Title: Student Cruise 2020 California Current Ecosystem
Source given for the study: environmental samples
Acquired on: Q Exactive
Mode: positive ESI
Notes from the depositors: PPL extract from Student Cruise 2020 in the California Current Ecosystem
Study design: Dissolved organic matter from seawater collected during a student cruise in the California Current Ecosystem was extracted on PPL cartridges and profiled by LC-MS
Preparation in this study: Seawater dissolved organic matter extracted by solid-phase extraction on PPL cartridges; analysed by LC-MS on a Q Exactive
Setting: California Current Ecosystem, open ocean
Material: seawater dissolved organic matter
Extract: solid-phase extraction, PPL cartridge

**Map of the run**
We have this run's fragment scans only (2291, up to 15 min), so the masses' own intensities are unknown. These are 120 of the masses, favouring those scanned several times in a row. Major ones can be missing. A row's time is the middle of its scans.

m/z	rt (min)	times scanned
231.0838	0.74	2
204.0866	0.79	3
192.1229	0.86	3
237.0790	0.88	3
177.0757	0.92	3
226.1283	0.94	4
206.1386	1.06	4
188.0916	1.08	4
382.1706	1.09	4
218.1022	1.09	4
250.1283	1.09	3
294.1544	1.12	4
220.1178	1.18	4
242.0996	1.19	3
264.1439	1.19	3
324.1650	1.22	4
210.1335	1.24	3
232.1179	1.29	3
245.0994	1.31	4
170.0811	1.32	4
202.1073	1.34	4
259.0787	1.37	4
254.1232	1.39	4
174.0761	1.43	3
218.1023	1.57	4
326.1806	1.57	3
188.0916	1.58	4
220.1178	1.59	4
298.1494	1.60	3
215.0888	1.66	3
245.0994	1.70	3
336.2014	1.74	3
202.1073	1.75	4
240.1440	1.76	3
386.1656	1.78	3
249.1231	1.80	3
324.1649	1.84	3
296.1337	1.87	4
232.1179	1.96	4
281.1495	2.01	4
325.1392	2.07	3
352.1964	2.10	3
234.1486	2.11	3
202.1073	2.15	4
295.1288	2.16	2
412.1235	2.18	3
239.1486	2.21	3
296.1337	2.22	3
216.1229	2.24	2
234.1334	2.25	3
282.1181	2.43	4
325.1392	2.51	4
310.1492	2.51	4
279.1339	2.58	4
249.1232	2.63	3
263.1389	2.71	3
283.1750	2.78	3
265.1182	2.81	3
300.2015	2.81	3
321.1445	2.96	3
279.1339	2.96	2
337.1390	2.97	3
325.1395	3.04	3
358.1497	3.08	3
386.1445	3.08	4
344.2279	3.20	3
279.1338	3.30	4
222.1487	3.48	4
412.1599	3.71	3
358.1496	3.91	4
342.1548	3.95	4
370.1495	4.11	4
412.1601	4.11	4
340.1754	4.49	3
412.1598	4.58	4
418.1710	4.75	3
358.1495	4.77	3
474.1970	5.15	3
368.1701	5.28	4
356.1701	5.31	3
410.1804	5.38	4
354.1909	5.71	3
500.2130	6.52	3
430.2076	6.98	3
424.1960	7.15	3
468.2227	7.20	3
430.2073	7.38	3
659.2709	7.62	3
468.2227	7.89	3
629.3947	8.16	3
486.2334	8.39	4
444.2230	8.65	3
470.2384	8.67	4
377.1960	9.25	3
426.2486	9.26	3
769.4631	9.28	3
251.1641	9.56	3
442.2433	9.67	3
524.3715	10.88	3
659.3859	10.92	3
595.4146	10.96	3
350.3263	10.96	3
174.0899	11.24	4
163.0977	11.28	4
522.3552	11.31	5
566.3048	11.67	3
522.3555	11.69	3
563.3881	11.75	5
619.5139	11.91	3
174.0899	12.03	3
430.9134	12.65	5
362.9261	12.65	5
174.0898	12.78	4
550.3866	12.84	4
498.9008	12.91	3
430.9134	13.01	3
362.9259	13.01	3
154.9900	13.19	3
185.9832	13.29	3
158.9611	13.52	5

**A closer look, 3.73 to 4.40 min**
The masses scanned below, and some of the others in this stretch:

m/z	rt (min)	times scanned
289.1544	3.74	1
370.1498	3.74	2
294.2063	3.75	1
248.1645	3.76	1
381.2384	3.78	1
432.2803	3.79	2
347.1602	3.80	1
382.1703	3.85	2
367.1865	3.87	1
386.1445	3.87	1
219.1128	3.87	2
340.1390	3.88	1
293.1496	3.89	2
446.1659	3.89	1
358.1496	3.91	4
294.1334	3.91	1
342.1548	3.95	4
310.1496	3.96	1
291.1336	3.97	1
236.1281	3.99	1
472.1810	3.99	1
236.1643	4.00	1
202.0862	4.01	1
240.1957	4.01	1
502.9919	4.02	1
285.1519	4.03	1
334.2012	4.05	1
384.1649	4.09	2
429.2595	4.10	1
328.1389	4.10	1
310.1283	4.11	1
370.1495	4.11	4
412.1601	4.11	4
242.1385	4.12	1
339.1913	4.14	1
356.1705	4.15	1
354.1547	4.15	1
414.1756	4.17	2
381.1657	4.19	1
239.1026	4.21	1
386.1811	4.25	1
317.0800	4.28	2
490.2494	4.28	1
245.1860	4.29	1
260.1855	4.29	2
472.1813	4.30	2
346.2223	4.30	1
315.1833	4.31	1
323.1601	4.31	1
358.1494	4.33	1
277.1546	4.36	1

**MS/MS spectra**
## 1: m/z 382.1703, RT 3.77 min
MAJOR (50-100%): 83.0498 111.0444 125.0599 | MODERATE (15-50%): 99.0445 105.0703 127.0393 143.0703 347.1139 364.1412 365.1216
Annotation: Ion C15H28NO10+, likely [M+NH4]+ of C15H24O10; structure open. Estimated probability 0.90.
Peak assignments: m/z 83.0498 C5H7O+ | m/z 99.0445 C5H7O2+ | m/z 105.0703 C8H9+ | m/z 111.0444 C6H7O2+ | m/z 125.0599 C7H9O2+ | m/z 127.0393 C6H7O3+ | m/z 143.0703 C7H11O3+

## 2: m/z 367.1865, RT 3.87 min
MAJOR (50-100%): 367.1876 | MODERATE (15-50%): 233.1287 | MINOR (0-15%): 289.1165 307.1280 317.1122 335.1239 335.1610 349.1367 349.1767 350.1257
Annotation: Best ion formula, uncertain: C18H27N2O6+. This ion alone may not settle the call.

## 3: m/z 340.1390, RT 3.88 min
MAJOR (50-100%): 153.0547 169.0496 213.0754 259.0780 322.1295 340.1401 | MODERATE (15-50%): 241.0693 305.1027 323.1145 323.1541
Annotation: Composition C16H22NO7+; not identified further. Estimated probability 1.00.
Peak assignments: m/z 153.0547 C8H9O3+ | m/z 169.0496 C8H9O4+ | m/z 213.0754 C10H13O5+ | m/z 305.1027 C16H17O6+ (H2O + NH3 lost) | m/z 322.1295 C16H20NO6+ (H2O lost) | m/z 340.1401 precursor

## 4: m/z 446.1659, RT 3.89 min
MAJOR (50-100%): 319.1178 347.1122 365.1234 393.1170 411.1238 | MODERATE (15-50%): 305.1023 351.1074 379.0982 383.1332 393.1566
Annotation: Best ion formula, uncertain: C19H28NO11+. Estimated probability 0.69.
Peak assignments: m/z 305.1023 C16H17O6+ | m/z 319.1178 C17H19O6+ | m/z 351.1074 C17H19O8+ | m/z 365.1234 C18H21O8+

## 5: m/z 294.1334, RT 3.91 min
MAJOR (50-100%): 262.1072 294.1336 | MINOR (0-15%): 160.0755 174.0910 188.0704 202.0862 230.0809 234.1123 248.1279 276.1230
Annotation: Ion C15H20NO5+, likely [M+H]+ of C15H19NO5; structure open. Estimated probability 0.90.
Peak assignments: m/z 160.0755 C10H10NO+ | m/z 174.0910 C11H12NO+ | m/z 188.0704 C11H10NO2+ | m/z 202.0862 C12H12NO2+ (C3H8O3 lost) | m/z 230.0809 C13H12NO3+ | m/z 234.1123 C13H16NO3+ (C2H4O2 lost) | m/z 248.1279 C14H18NO3+ (CH2O2 lost) | m/z 262.1072 C14H16NO4+ (CH4O lost) | m/z 276.1230 C15H18NO4+ (H2O lost) | m/z 294.1336 precursor

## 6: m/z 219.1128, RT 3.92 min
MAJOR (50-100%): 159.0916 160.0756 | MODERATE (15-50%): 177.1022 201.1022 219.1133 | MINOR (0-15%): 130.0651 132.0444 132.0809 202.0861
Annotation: Ion C12H15N2O2+, likely [M+H]+ of C12H14N2O2; structure open. Estimated probability 1.00. Class: Indoles and derivatives.
Peak assignments: m/z 132.0809 C9H10N+ (C3H5NO2 lost) | m/z 159.0916 C10H11N2+ (C2H4O2 lost) | m/z 160.0756 C10H10NO+ (C2H5NO lost) | m/z 177.1022 C10H13N2O+ (C2H2O lost) | m/z 201.1022 C12H13N2O+ (H2O lost) | m/z 202.0861 C12H12NO2+ (NH3 lost) | m/z 219.1133 precursor
Possible structures for C12H14N2O2 [M+H]+ (probability): N-Acetylserotonin, CC(=O)NCCc1c[nH]c2ccc(O)cc12, p=0.11 | 3a-acetoxyl-1,2,3,3a,8,8a-hexahydropyrrolo-[2,3-b]indol, CC(=O)OC12CCNC1Nc1ccccc12, p=0.03 | something else, p=0.86

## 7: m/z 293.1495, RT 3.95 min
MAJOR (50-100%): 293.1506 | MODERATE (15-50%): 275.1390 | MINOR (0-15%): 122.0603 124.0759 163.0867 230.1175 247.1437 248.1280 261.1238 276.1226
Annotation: Ion C15H21N2O4+, likely [M+H]+ of C15H20N2O4; structure open. Estimated probability 0.71.
Peak assignments: m/z 122.0603 C7H8NO+ | m/z 124.0759 C7H10NO+ | m/z 163.0867 C9H11N2O+ | m/z 230.1175 C14H16NO2+ (CH5NO2 lost) | m/z 248.1280 C14H18NO3+ (CH3NO lost) | m/z 261.1238 C14H17N2O3+ (CH4O lost) | m/z 275.1390 C15H19N2O3+ (H2O lost) | m/z 293.1506 precursor
Possible structures for C15H20N2O4 [M+H]+ (probability): Epiderstatin, CC1CC(C)C(O)=NC1=CC(=O)CC1CC(=O)N=C(O)C1, p=0.06 | Bripiodionen, CC(C)C1OC(=C2C(=O)C(CC(N)=O)N=C2O)C=CC1C, p=0.04 | something else, p=0.90

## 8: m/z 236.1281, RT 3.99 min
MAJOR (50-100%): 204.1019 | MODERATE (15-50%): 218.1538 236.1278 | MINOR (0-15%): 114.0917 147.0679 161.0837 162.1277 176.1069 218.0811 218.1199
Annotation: Ion C13H18NO3+, likely [M+H]+ of C13H17NO3; structure open. Estimated probability 0.88.
Peak assignments: m/z 176.1069 C11H14NO+ (C2H4O2 lost) | m/z 204.1019 C12H14NO2+ (CH4O lost) | m/z 236.1278 precursor

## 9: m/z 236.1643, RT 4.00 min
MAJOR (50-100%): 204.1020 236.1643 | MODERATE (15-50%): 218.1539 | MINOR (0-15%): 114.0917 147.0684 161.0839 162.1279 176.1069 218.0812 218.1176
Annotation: Best ion formula, uncertain: C14H22NO2+.

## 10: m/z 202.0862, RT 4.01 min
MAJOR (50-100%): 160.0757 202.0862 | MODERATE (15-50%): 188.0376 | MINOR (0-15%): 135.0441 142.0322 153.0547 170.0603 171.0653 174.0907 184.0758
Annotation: Composition C12H12NO2+; not identified further. Estimated probability 0.99.
Peak assignments: m/z 135.0441 C8H7O2+ (C4H5N lost) | m/z 160.0757 C10H10NO+ (C2H2O lost) | m/z 170.0603 C11H8NO+ (CH4O lost) | m/z 184.0758 C12H10NO+ (H2O lost) | m/z 202.0862 precursor

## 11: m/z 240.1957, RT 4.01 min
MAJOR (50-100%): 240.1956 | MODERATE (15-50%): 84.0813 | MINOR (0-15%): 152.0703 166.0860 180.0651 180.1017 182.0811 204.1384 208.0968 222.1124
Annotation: Best ion formula, uncertain: C14H26NO2+. Estimated probability 0.76.
Peak assignments: m/z 84.0813 C5H10N+ | m/z 240.1956 precursor

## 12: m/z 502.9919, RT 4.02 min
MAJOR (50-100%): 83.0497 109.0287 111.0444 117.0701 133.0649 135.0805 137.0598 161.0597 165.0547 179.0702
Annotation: By mass alone: 135.0805 C9H11O+, 117.0701 C9H9+, 111.0444 C6H7O2+, 109.0287 C6H5O2+, 83.0497 C5H7O+.

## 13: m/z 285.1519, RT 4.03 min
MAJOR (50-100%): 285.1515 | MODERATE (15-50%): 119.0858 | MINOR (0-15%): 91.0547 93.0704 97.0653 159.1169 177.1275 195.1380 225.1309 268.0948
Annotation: Best ion formula, uncertain: C15H25O3S+. Estimated probability 0.85.
Peak assignments: m/z 91.0547 C7H7+ | m/z 93.0704 C7H9+ | m/z 97.0653 C6H9O+ | m/z 119.0858 C9H11+ | m/z 159.1169 C12H15+ | m/z 177.1275 C12H17O+ | m/z 195.1380 C12H19O2+ (C3H6OS lost) | m/z 225.1309 C13H21OS+ (C2H4O2 lost) | m/z 285.1515 precursor

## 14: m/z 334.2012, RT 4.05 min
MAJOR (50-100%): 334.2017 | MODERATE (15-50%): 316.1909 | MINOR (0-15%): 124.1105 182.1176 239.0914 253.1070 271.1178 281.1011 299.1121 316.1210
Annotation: Ion C19H28NO4+, likely [M+H]+ of C19H27NO4; structure open. Estimated probability 0.78.
Peak assignments: m/z 182.1176 C10H16NO2+ | m/z 316.1909 C19H26NO3+ (H2O lost) | m/z 334.2017 precursor

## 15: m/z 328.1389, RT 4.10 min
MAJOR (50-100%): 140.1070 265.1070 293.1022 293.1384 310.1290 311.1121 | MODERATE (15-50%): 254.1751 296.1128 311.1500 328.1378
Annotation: Composition C15H22NO7+; not identified further. Estimated probability 1.00.
Peak assignments: m/z 140.1070 C8H14NO+ | m/z 265.1070 C14H17O5+ (CH5NO2 lost) | m/z 293.1022 C15H17O6+ (H2O + NH3 lost) | m/z 296.1128 C14H18NO6+ (CH4O lost) | m/z 310.1290 C15H20NO6+ (H2O lost) | m/z 328.1378 precursor

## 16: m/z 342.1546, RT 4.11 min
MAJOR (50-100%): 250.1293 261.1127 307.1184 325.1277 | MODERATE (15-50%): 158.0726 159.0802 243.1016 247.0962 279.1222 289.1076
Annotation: Composition C16H24NO7+; not identified further. Estimated probability 1.00.
Peak assignments: m/z 158.0726 C11H10O+• | m/z 159.0802 C11H11O+ | m/z 243.1016 C15H15O3+ | m/z 247.0962 C14H15O4+ | m/z 250.1293 C10H20NO6+ (C6H4O lost) | m/z 261.1127 C15H17O4+ | m/z 289.1076 C16H17O5+ (2 H2O + NH3 lost) | m/z 307.1184 C16H19O6+ (H2O + NH3 lost)

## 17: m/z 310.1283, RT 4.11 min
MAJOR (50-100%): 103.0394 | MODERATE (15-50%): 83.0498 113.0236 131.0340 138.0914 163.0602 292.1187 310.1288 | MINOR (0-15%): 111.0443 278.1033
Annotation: Composition C15H20NO6+; not identified further. Estimated probability 1.00. Class: Carboxylic acids and derivatives.
Peak assignments: m/z 83.0498 C5H7O+ | m/z 103.0394 C4H7O3+ | m/z 111.0443 C6H7O2+ | m/z 113.0236 C5H5O3+ | m/z 131.0340 C5H7O4+ | m/z 138.0914 C8H12NO+ | m/z 163.0602 C6H11O5+ | m/z 278.1033 C14H16NO5+ (CH4O lost) | m/z 292.1187 C15H18NO5+ (H2O lost) | m/z 310.1288 precursor

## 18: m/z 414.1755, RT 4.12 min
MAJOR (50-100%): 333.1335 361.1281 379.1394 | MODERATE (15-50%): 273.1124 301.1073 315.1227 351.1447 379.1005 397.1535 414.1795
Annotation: Ion C19H28NO9+, likely [M+NH4]+ of C19H24O9; structure open. Estimated probability 0.95.
Peak assignments: m/z 273.1124 C16H17O4+ | m/z 301.1073 C17H17O5+ | m/z 315.1227 C18H19O5+ | m/z 333.1335 C18H21O6+ | m/z 351.1447 C18H23O7+ (CH5NO2 lost) | m/z 361.1281 C19H21O7+ (2 H2O + NH3 lost) | m/z 379.1394 C19H23O8+ (H2O + NH3 lost) | m/z 414.1795 precursor

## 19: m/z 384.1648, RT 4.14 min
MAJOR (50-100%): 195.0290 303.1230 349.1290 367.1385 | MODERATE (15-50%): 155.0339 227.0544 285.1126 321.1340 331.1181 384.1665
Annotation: Composition C18H26NO8+; not identified further. Estimated probability 1.00.
Peak assignments: m/z 155.0339 C7H7O4+ | m/z 195.0290 C9H7O5+ | m/z 285.1126 C17H17O4+ | m/z 303.1230 C17H19O5+ | m/z 321.1340 C17H21O6+ (CH5NO2 lost) | m/z 331.1181 C18H19O6+ (2 H2O + NH3 lost) | m/z 349.1290 C18H21O7+ (H2O + NH3 lost) | m/z 384.1665 precursor

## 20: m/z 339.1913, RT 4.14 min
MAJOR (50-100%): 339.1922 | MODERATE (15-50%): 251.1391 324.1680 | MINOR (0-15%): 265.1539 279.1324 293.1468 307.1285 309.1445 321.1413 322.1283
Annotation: No confident match or formula.

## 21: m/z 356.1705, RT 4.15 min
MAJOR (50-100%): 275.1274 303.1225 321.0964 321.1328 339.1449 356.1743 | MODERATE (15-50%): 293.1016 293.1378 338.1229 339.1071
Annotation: Composition C17H26NO7+; not identified further.

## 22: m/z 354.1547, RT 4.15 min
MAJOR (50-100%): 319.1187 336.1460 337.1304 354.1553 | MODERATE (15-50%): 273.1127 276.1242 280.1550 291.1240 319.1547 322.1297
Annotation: Composition C17H24NO7+; not identified further. Estimated probability 0.91.
Peak assignments: m/z 273.1127 C16H17O4+ | m/z 276.1242 C15H18NO4+ (C2H6O3 lost) | m/z 280.1550 C15H22NO4+ (C2H2O3 lost) | m/z 291.1240 C16H19O5+ (CH5NO2 lost) | m/z 319.1187 C17H19O6+ (H2O + NH3 lost) | m/z 322.1297 C16H20NO6+ (CH4O lost) | m/z 336.1460 C17H22NO6+ (H2O lost) | m/z 354.1553 precursor

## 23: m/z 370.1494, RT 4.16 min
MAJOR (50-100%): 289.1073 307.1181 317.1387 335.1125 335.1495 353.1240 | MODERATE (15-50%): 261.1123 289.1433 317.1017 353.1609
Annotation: Composition C17H24NO8+; not identified further. Estimated probability 0.99.
Peak assignments: m/z 261.1123 C15H17O4+ | m/z 289.1073 C16H17O5+ | m/z 307.1181 C16H19O6+ (CH5NO2 lost) | m/z 335.1125 C17H19O7+ (H2O + NH3 lost) | m/z 353.1240 C17H21O8+ (NH3 lost)

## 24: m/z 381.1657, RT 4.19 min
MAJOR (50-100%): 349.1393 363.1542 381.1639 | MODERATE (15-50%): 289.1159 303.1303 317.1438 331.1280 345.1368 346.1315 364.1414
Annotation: Composition C18H25N2O7+; not identified further. A better scan would help confirm this.

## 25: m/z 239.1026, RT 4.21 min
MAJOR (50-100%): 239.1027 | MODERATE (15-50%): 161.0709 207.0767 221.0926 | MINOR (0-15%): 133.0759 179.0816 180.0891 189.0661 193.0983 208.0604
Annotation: Composition C11H15N2O4+; not identified further. Estimated probability 1.00.
Peak assignments: m/z 133.0759 C8H9N2+ | m/z 161.0709 C9H9N2O+ (C2H6O3 lost) | m/z 179.0816 C9H11N2O2+ (C2H4O2 lost) | m/z 180.0891 C9H12N2O2+• | m/z 189.0661 C10H9N2O2+ | m/z 193.0983 C10H13N2O2+ (CH2O2 lost) | m/z 207.0767 C10H11N2O3+ (CH4O lost) | m/z 208.0604 C10H10NO4+ (CH5N lost) | m/z 221.0926 C11H13N2O3+ (H2O lost) | m/z 239.1027 precursor

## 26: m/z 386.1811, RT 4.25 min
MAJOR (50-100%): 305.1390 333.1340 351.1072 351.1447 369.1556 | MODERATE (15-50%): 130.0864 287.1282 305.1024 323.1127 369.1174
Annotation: Composition C18H28NO8+; not identified further. Estimated probability 1.00.
Peak assignments: m/z 287.1282 C17H19O4+ | m/z 305.1024 C16H17O6+ | m/z 305.1390 C17H21O5+ | m/z 323.1127 C16H19O7+ | m/z 333.1340 C18H21O6+ (2 H2O + NH3 lost) | m/z 351.1447 C18H23O7+ (H2O + NH3 lost) | m/z 369.1556 C18H25O8+ (NH3 lost)

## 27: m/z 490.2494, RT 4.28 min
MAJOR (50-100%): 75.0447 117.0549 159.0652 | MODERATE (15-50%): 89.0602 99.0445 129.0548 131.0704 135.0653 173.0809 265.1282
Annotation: Ion C19H40NO13+, likely [M+NH4]+ of C19H36O13; structure open. Estimated probability 0.86.
Peak assignments: m/z 75.0447 C3H7O2+ | m/z 89.0602 C4H9O2+ | m/z 99.0445 C5H7O2+ | m/z 117.0549 C5H9O3+ | m/z 129.0548 C6H9O3+ | m/z 131.0704 C6H11O3+ | m/z 135.0653 C5H11O4+ | m/z 159.0652 C7H11O4+ | m/z 173.0809 C8H13O4+ | m/z 265.1282 C11H21O7+

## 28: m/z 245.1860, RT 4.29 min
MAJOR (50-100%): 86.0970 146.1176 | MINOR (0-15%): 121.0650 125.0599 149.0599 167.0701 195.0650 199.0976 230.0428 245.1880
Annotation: Best ion formula, uncertain: C12H25N2O3+. The call may need more than this one scan. Estimated probability 0.57.
Peak assignments: m/z 86.0970 C5H12N+ | m/z 121.0650 C8H9O+ | m/z 125.0599 C7H9O2+ | m/z 146.1176 C7H16NO2+ (C5H9NO lost) | m/z 245.1880 precursor
Possible structures for C12H24N2O3 [M+H]+ (probability): Leucylleucine, CC(C)CC(N)C(=O)NC(CC(C)C)C(=O)O, p=0.07 | H-Leu-Ile-OH, CCC(C)C(NC(=O)C(N)CC(C)C)C(=O)O, p=0.04 | something else, p=0.89

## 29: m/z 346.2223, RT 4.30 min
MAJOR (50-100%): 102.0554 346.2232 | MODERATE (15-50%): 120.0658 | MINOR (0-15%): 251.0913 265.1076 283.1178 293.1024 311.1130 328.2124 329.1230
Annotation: Ion C17H32NO6+, likely [M+H]+ of C17H31NO6; structure open. Estimated probability 0.85.
Peak assignments: m/z 102.0554 C4H8NO2+ | m/z 120.0658 C4H10NO3+ | m/z 328.2124 C17H30NO5+ (H2O lost) | m/z 346.2232 precursor
Possible structures for C17H31NO6 [M+H]+ (probability): CC(O)C(NC(=O)CCCCCCCCCCCC(=O)O)C(=O)O, p=0.18 | something else, p=0.82

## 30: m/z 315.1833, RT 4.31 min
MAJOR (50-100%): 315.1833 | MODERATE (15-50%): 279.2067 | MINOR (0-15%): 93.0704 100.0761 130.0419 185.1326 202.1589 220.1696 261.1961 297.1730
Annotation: Losses from the precursor: H2O to 297.1730, HCl to 279.2067. By mass alone: 100.0761 C5H10NO+, 93.0704 C7H9+. Candidate ion formulas, none certain: C16H28ClN2O2+ 0.16.

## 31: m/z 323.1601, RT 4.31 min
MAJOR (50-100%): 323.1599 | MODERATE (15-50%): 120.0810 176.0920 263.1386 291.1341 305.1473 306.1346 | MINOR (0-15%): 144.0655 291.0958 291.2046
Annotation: Ion C16H23N2O5+, likely [M+H]+ of C16H22N2O5; structure open. Estimated probability 0.88. Class: Carboxylic acids and derivatives.
Peak assignments: m/z 120.0810 C8H10N+ | m/z 144.0655 C6H10NO3+ | m/z 176.0920 C7H14NO4+ | m/z 291.1341 C15H19N2O4+ (CH4O lost) | m/z 306.1346 C16H20NO5+ (NH3 lost) | m/z 323.1599 precursor

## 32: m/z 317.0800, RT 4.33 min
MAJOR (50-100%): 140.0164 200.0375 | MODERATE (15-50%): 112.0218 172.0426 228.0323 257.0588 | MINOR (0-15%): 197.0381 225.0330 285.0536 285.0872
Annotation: Ion C12H17N2O6S+, likely [M+H]+ of C12H16N2O6S; structure open. Estimated probability 0.98. Class: Carboxylic acids and derivatives.
Peak assignments: m/z 112.0218 C5H6NS+ | m/z 140.0164 C6H6NOS+ | m/z 172.0426 C7H10NO2S+ | m/z 197.0381 C8H9N2O2S+ | m/z 200.0375 C8H10NO3S+ | m/z 225.0330 C9H9N2O3S+ (C3H8O3 lost) | m/z 228.0323 C9H10NO4S+ (C3H7NO2 lost) | m/z 257.0588 C10H13N2O4S+ (C2H4O2 lost)
Possible structures for C12H16N2O6S [M+H]+ (probability): COC(=O)CNC(=O)C1CSC2(C(=O)OC)CCC(=O)N12 (in silico), p=0.11 | something else, p=0.89

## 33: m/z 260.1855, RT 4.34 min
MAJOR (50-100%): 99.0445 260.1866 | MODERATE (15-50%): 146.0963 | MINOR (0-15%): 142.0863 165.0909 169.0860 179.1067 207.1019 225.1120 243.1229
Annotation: Composition C13H26NO4+; not identified further. Estimated probability 0.91.
Peak assignments: m/z 99.0445 C5H7O2+ | m/z 142.0863 C7H12NO2+ | m/z 146.0963 C10H12N+ | m/z 165.0909 C10H13O2+ | m/z 179.1067 C11H15O2+ | m/z 260.1866 precursor

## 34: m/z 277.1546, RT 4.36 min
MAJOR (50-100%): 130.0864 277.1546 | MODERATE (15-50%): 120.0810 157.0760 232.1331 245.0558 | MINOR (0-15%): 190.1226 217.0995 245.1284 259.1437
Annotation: Best ion formula, uncertain: C15H21N2O3+. Estimated probability 0.76.
Peak assignments: m/z 120.0810 C8H10N+ | m/z 130.0864 C6H12NO2+ | m/z 157.0760 C10H9N2+ | m/z 190.1226 C12H16NO+ (C3H5NO2 lost) | m/z 232.1331 C14H18NO2+ (CH3NO lost) | m/z 245.1284 C14H17N2O2+ (CH4O lost) | m/z 277.1546 precursor

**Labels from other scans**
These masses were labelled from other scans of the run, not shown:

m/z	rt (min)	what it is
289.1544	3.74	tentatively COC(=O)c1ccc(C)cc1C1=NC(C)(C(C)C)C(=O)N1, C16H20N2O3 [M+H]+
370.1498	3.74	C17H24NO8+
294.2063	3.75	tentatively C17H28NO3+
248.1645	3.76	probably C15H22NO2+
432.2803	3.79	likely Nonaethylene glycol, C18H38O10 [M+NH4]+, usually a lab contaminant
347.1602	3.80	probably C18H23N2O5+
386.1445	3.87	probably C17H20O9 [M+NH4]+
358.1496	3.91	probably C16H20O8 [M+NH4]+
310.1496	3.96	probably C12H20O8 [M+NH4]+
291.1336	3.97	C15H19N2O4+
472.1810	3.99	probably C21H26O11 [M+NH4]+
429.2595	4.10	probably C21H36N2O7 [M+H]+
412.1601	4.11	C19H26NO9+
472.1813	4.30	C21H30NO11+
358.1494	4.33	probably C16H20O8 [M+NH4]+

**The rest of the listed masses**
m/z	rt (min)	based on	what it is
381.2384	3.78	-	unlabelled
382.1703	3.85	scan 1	probably C15H24O10 [M+NH4]+
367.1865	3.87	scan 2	tentatively C18H27N2O6+
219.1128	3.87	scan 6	probably C12H14N2O2 [M+H]+
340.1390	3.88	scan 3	C16H22NO7+
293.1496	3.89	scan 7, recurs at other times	probably C15H20N2O4 [M+H]+ (perhaps background, or a peak's tail)
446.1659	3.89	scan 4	tentatively C19H28NO11+
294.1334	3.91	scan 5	probably C15H19NO5 [M+H]+
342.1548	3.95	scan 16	C16H24NO7+
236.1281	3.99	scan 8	probably C13H17NO3 [M+H]+
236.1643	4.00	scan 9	tentatively C14H22NO2+
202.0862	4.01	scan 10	C12H12NO2+
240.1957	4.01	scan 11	tentatively C14H26NO2+
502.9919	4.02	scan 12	unlabelled
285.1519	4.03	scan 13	tentatively C15H25O3S+
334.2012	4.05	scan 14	probably C19H27NO4 [M+H]+
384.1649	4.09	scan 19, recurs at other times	C18H26NO8+ (perhaps background, or a peak's tail)
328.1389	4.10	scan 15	C15H22NO7+
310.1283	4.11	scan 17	C15H20NO6+
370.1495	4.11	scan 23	C17H24NO8+
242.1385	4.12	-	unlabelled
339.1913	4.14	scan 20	unlabelled
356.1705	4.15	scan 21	probably C17H26NO7+
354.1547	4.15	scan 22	C17H24NO7+
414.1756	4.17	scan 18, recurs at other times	probably C19H24O9 [M+NH4]+ (perhaps background, or a peak's tail)
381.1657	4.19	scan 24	probably C18H25N2O7+
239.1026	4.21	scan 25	C11H15N2O4+
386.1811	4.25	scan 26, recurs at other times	C18H28NO8+ (perhaps background, or a peak's tail)
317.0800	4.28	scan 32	probably C12H16N2O6S [M+H]+
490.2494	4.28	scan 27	probably C19H36O13 [M+NH4]+
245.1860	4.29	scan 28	tentatively C12H25N2O3+
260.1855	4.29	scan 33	C13H26NO4+
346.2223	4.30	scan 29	probably C17H31NO6 [M+H]+
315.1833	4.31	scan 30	unlabelled
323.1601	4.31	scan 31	probably C16H22N2O5 [M+H]+
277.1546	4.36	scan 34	tentatively C15H21N2O3+